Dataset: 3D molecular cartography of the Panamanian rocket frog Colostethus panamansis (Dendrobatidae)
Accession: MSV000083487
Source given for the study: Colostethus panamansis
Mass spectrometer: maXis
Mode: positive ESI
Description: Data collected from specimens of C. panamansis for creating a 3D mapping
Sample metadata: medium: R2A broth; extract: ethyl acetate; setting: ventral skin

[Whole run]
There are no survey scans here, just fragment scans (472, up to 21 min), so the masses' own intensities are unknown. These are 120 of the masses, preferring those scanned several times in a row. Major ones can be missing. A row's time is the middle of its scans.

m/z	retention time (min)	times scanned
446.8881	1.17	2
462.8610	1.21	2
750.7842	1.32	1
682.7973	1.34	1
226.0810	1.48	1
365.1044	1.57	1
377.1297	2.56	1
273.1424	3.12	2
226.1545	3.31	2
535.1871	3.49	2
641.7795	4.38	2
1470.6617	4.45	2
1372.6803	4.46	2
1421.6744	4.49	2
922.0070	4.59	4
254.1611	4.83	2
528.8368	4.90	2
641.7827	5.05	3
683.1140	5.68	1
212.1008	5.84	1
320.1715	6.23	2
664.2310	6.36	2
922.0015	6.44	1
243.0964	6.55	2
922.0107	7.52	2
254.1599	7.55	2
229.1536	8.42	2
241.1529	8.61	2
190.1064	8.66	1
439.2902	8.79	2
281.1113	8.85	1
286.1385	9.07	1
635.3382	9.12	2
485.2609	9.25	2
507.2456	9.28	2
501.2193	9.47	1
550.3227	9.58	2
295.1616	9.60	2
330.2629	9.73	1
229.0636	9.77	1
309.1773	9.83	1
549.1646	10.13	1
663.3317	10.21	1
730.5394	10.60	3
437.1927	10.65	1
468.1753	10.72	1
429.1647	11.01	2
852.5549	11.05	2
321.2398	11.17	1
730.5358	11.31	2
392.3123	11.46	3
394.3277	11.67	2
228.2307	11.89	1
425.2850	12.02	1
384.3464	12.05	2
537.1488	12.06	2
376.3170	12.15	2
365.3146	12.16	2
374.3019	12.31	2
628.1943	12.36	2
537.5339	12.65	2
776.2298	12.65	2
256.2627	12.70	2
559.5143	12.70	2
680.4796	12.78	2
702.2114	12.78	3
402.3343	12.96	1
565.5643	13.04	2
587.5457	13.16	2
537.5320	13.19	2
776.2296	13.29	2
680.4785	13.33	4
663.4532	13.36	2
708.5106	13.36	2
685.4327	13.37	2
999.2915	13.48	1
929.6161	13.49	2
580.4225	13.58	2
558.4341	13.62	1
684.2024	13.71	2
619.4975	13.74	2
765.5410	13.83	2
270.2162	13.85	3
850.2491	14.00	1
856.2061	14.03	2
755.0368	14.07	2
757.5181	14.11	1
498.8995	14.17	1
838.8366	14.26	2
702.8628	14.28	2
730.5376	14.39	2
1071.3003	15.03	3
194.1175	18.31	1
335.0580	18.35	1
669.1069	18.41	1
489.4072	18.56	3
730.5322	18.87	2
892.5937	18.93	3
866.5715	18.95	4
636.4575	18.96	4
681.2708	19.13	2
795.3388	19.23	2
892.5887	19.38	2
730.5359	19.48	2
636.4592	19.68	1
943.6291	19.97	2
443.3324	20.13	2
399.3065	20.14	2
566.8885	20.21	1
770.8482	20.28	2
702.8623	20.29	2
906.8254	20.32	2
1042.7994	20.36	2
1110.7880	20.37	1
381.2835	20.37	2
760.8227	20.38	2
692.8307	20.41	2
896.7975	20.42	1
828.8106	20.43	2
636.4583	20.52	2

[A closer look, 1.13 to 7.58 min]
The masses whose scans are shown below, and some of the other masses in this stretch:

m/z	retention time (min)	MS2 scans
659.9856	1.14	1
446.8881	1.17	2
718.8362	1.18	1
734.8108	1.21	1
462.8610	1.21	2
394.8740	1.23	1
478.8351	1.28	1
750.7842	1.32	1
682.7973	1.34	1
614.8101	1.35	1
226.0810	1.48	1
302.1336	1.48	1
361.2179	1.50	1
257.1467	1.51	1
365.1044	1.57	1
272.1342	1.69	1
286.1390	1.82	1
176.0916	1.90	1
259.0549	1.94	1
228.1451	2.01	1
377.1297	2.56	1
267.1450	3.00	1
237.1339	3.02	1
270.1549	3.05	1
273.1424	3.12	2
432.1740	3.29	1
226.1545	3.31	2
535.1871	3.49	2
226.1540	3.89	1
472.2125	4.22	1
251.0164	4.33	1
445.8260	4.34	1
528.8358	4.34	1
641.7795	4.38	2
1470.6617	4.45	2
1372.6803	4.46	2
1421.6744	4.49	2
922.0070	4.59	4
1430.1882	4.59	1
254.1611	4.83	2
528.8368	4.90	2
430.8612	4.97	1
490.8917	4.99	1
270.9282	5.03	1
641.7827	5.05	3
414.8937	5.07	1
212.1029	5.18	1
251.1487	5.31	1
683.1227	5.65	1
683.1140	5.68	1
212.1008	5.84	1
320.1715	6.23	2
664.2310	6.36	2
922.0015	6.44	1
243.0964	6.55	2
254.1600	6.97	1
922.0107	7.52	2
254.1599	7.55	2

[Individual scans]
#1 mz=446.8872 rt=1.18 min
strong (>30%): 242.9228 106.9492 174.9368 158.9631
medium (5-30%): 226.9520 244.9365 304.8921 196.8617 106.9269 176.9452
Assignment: Reads as inorganic or metal-containing ion. (p = 0.80)

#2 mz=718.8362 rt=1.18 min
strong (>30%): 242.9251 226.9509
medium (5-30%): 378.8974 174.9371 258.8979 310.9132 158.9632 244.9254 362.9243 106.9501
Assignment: Probably not a sample metabolite as such: salt cluster ion, C10H10O20Na10K+. (p = 0.83)

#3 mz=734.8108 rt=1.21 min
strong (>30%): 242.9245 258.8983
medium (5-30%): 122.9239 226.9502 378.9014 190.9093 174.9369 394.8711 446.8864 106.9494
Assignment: Probably not a sample metabolite as such: salt cluster ion, C10O10F15Na4K2+. (p = 0.88)

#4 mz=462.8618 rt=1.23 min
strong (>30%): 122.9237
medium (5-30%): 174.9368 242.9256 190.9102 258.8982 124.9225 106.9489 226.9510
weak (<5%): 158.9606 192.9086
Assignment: Reads as inorganic or metal-containing ion. (p = 0.80)

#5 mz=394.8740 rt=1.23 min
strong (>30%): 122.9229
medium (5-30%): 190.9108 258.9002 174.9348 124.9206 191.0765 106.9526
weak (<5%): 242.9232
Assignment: Reads as inorganic or metal-containing ion. (p = 0.80)

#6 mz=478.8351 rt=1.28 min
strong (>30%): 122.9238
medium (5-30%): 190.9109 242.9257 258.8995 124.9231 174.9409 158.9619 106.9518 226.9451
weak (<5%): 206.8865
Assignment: Reads as inorganic or metal-containing ion. (p = 0.80)

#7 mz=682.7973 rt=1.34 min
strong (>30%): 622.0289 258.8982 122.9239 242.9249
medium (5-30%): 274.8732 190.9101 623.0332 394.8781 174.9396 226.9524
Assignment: Reads as inorganic or metal-containing ion. A better scan would help confirm this. (p = 0.74)

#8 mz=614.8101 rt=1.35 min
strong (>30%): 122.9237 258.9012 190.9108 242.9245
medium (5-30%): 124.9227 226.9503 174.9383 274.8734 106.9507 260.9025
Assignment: Reads as inorganic or metal-containing ion. (p = 0.80)

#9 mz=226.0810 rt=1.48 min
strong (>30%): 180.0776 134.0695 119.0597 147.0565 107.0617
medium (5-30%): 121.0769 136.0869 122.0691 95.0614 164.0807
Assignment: C9H12N3O4+; most likely C9H11N3O4 as [M+H]+. No structure assigned. (p = 0.90).
Chance of each structure for C9H11N3O4 [M+H]+:
0.09 3-[(3S)-3-amino-3-carboxypropyl]pyrazine-2-carboxylic acid, NC(CCc1nccnc1C(=O)O)C(=O)O
0.03 2-[5-(2-aminoethyl)-1H-imidazol-2-yl]but-2-enedioic acid, NCCc1cnc(C(=CC(=O)O)C(=O)O)[nH]1
0.88 something else

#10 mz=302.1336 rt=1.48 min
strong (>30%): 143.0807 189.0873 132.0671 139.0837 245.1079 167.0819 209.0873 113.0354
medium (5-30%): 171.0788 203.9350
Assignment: Tentative formulas, best first: C12H20N3O6+, score 0.27.

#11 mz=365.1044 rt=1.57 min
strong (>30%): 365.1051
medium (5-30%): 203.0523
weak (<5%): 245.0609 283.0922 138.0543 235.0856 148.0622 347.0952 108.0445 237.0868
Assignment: Mass differences fit C6H10O5 to 203.0523. C12H22NaO11+; most likely C12H22O11 as [M+Na]+. No structure assigned. (p = 0.87). Likely class: Organooxygen compounds.
Chance of each structure for C12H22O11 [M+Na]+:
0.10 Palatinose, O=C(CO)C(O)C(O)C(O)COC1OC(CO)C(O)C(O)C1O
0.90 something else

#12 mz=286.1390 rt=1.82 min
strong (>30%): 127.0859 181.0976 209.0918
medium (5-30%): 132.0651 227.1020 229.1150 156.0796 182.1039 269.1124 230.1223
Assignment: Mass differences fit NH3 to 269.1124. By mass alone: 132.0651 C5H10NO3+. Tentative formulas, best first: C12H20N3O5+, score 0.77. If right, neutral C12H19N3O5, [M+H]+.

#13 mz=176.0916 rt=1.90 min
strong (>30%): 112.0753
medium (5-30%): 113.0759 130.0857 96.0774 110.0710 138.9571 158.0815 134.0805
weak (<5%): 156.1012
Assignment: Peaks explained: 158.0815 C7H12NO3+, 130.0857 C6H12NO2+, 112.0753 C6H10NO+. C7H14NO4+; most likely C7H13NO4 as [M+H]+. No structure assigned. (p = 0.87). Likely class: Carboxylic acids and derivatives.
Chance of each structure for C7H13NO4 [M+H]+:
0.19 2-aminoheptanedioic acid, NC(CCCCC(=O)O)C(=O)O
0.81 something else

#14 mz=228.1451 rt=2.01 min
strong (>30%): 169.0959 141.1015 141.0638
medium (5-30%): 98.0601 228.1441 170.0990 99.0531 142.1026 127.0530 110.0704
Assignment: C9H18N5O2+; most likely C9H17N5O2 as [M+H]+. No structure assigned. (p = 0.96). Likely class: Carboxylic acids and derivatives.
Chance of each structure for C9H17N5O2 [M+H]+:
0.15 CC1NC(=O)C(CCCNC(=N)N)NC1=O (in silico)
0.85 something else

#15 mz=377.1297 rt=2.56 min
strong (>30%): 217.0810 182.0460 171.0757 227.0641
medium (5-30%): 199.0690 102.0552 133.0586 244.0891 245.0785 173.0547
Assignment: Fragment formulas: 217.0810 C8H13N2O5+, 182.0460 C8H8NO4+, 171.0757 C7H11N2O3+, 102.0552 C4H8NO2+. [M+H]+ of C13H20N4O9; a weak lead is Asp-Glu-Asn, NC(=O)CC(NC(=O)C(CCC(=O)O)NC(=O)C(N)CC(=O)O)C(=O)O or something close to it. (p = 0.60)

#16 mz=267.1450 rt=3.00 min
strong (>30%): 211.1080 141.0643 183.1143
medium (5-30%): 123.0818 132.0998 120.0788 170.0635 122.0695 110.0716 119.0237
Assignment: Tentative formulas, best first: C12H19N4O3+, score 0.71. If right, neutral C12H18N4O3, [M+H]+.

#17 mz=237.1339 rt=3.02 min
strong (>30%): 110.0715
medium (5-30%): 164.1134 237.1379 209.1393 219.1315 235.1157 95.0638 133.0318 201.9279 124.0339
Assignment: Mass differences fit CO to 209.1393. C11H17N4O2+; most likely C11H16N4O2 as [M+H]+. No structure assigned. A better scan would help confirm this. (p = 0.80).
Chance of each structure for C11H18N4O3 [M+H-H2O]+:
0.11 histidyl-dl-valine, CC(C)C(NC(=O)C(N)Cc1cnc[nH]1)C(=O)O
0.89 something else

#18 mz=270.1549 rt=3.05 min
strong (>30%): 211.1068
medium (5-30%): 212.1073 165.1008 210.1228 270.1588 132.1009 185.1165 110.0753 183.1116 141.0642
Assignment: C11H20N5O3+; most likely C11H19N5O3 as [M+H]+. No structure assigned. (p = 0.90). Likely class: Carboxylic acids and derivatives.
Chance of each structure for C11H19N5O3 [M+H]+:
0.15 N=C(N)NCCCC1NC(=O)C2CC(O)CN2C1=O (in silico)
0.03 NC(N)=NCCCC1NC2CCC(C(=O)O)N2C1=O (in silico)
0.82 something else

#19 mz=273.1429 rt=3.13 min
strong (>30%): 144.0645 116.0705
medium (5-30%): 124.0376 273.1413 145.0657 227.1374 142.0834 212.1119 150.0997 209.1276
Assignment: By mass alone: 116.0705 C5H10NO2+. Tentative formulas, best first: C12H21N2O5+, score 0.25.

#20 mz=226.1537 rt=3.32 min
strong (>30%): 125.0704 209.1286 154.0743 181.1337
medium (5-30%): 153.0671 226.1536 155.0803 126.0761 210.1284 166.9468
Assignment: Mass differences fit NH3 to 209.1286, CH3NO to 181.1337. C11H20N3O2+; most likely C11H19N3O2 as [M+H]+. No structure assigned. (p = 0.88). Likely class: Carboxylic acids and derivatives.
Chance of each structure for C11H19N3O2 [M+H]+:
0.39 NCCCCC1NC(=O)C2CCCN2C1=O
0.61 something else

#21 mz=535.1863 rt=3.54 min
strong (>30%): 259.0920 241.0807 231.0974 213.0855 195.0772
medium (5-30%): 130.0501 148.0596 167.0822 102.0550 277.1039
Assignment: By mass alone: 102.0550 C4H8NO2+. Tentative formulas, best first: C24H31N4O8S+, score 0.09.

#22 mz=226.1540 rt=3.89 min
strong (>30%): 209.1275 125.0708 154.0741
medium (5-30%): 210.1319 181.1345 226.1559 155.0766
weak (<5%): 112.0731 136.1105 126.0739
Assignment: C11H20N3O2+; most likely C11H19N3O2 as [M+H]+. No structure assigned. (p = 0.89). Likely class: Carboxylic acids and derivatives.
Chance of each structure for C11H19N3O2 [M+H]+:
0.39 NCCCCC1NC(=O)C2CCCN2C1=O
0.61 something else

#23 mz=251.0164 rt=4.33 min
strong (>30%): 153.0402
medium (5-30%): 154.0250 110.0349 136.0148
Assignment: Mass differences fit H3PO4 to 153.0402. Tentative formulas, best first: C7H11N2O4S2+, score 0.10.

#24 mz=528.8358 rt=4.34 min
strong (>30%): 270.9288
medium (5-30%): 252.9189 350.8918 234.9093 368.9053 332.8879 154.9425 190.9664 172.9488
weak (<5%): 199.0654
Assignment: Reads as inorganic or metal-containing ion. (p = 0.80)

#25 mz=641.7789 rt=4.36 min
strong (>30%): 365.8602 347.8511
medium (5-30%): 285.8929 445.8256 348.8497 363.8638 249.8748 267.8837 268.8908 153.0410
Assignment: Reads as inorganic or metal-containing ion. (p = 0.80)

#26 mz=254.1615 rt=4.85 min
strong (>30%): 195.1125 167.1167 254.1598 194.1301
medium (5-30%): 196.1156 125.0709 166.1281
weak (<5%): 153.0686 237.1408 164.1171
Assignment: [M+H]+ of C11H19N5O2; a weak lead is Verpacamide A, NC(N)=NCCCC1NC(=O)C2CCCN2C1=O or something close to it. (p = 0.50). Likely class: Carboxylic acids and derivatives.
Chance of each structure for C11H19N5O2 [M+H]+:
0.38 Verpacamide A, NC(N)=NCCCC1NC(=O)C2CCCN2C1=O
0.62 something else

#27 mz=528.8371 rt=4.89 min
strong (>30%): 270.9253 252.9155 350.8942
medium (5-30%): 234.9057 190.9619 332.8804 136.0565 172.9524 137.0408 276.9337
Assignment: Reads as inorganic or metal-containing ion. (p = 0.80)

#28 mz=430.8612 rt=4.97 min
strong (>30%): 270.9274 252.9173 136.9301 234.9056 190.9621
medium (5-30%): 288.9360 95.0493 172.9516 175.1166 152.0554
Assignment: Reads as inorganic or metal-containing ion. A better scan would help confirm this. (p = 0.59)

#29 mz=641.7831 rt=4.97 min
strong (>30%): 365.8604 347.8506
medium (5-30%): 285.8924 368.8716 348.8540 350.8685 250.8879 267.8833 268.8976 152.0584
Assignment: Reads as inorganic or metal-containing ion. (p = 0.80)

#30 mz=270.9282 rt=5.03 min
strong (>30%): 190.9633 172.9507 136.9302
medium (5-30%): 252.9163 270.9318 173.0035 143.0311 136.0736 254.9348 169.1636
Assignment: Mass differences fit H2O to 252.9163, HPO3 to 190.9633, H3PO4 to 172.9507.

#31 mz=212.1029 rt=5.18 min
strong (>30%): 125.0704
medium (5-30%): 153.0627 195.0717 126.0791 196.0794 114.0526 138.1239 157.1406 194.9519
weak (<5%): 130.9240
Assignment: C9H14N3O3+; most likely C9H13N3O3 as [M+H]+. No structure assigned. (p = 0.85). Likely class: Carboxylic acids and derivatives. A better scan would help confirm this.
Chance of each structure for C9H13N3O3 [M+H]+:
0.06 NC(=O)CC1NC(=O)C2CCCN2C1=O (in silico)
0.04 2-amino-3-(4,6-dimethyl-2-oxopyrimidin-1-yl)propanoic acid, Cc1cc(C)n(CC(N)C(=O)O)c(=O)n1
0.90 something else

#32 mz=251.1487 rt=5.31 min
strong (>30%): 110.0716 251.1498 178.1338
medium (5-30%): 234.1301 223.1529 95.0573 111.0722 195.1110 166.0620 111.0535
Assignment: Composition C12H19N4O2+; not identified further. (p = 1.00) Likely class: Carboxylic acids and derivatives.

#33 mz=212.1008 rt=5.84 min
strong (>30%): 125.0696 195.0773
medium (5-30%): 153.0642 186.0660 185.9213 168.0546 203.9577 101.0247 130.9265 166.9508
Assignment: C9H14N3O3+; most likely C9H13N3O3 as [M+H]+. No structure assigned. A better scan would help confirm this. (p = 0.72)

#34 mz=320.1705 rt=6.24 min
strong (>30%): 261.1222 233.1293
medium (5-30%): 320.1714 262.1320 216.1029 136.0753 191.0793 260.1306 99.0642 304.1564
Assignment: C15H22N5O3+; most likely C15H21N5O3 as [M+H]+. No structure assigned. (p = 0.92).
Chance of each structure for C15H21N5O3 [M+H]+:
0.45 N=C(N)NCCCC1NC(=O)C(Cc2ccc(O)cc2)NC1=O
0.55 something else

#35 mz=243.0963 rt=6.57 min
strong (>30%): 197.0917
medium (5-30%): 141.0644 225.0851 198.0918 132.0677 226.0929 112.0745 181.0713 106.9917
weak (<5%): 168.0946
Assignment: C10H15N2O5+; most likely C10H14N2O5 as [M+H]+. No structure assigned. (p = 0.96).
Chance of each structure for C10H14N2O5 [M+H]+:
0.13 O=C(O)CCC1NC(=O)C2CC(O)CN2C1=O (in silico)
0.03 O=C(O)C(O)CC1NC(=O)C2CCCN2C1=O (in silico)
0.84 something else

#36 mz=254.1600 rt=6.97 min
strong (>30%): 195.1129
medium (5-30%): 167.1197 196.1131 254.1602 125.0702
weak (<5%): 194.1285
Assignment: C11H20N5O2+; most likely C11H19N5O2 as [M+H]+. No structure assigned. (p = 0.95). Likely class: Carboxylic acids and derivatives.
Chance of each structure for C11H19N5O2 [M+H]+:
0.35 Verpacamide A, NC(N)=NCCCC1NC(=O)C2CCCN2C1=O
0.65 something else

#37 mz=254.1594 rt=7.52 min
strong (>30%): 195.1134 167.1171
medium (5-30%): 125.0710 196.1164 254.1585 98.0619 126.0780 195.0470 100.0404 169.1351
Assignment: [M+H]+ of C11H19N5O2; a weak lead is Verpacamide A, NC(N)=NCCCC1NC(=O)C2CCCN2C1=O or something close to it. A better scan would help confirm this. (p = 0.52)

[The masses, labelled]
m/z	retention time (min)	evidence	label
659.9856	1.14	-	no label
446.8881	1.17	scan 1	probably an inorganic or metal-containing ion
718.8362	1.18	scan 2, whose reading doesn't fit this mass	no label
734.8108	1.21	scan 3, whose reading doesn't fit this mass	no label
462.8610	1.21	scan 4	probably an inorganic or metal-containing ion
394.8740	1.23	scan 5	probably an inorganic or metal-containing ion
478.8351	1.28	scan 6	probably an inorganic or metal-containing ion
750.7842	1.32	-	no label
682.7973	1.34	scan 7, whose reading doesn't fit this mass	no label
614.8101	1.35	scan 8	probably an inorganic or metal-containing ion
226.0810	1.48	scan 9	probably C9H11N3O4 [M+H]+
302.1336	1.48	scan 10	no label
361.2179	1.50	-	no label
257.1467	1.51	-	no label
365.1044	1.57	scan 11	probably C12H22O11 [M+Na]+
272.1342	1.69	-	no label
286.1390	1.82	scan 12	no label
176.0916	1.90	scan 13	probably C7H13NO4 [M+H]+
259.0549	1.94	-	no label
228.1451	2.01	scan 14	probably C9H17N5O2 [M+H]+
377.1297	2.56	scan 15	tentatively Asp-Glu-Asn or an isomer, C13H20N4O9 [M+H]+
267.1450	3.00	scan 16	no label
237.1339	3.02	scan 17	probably C11H16N4O2 [M+H]+
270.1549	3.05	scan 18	probably C11H19N5O3 [M+H]+
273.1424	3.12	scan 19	no label
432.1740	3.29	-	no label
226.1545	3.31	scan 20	probably C11H19N3O2 [M+H]+
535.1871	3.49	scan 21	no label
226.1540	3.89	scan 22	probably C11H19N3O2 [M+H]+
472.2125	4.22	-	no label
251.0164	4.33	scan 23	no label
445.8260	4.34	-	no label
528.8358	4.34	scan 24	probably an inorganic or metal-containing ion
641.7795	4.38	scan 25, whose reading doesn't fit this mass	no label
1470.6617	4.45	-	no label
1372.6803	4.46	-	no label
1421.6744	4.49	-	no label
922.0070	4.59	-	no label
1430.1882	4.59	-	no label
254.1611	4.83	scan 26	tentatively Verpacamide A or an isomer, C11H19N5O2 [M+H]+
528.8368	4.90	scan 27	probably an inorganic or metal-containing ion
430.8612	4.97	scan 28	probably an inorganic or metal-containing ion
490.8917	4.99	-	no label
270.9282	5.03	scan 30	no label
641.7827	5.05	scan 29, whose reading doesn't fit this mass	no label
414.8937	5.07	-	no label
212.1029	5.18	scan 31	probably C9H13N3O3 [M+H]+
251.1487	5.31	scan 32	C12H19N4O2+
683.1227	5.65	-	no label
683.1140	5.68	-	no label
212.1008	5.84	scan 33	probably C9H13N3O3 [M+H]+
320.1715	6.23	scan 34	probably C15H21N5O3 [M+H]+
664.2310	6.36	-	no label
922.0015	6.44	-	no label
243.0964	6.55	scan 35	probably C10H14N2O5 [M+H]+
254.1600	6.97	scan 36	probably C11H19N5O2 [M+H]+
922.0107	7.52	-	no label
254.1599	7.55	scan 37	tentatively Verpacamide A or an isomer, C11H19N5O2 [M+H]+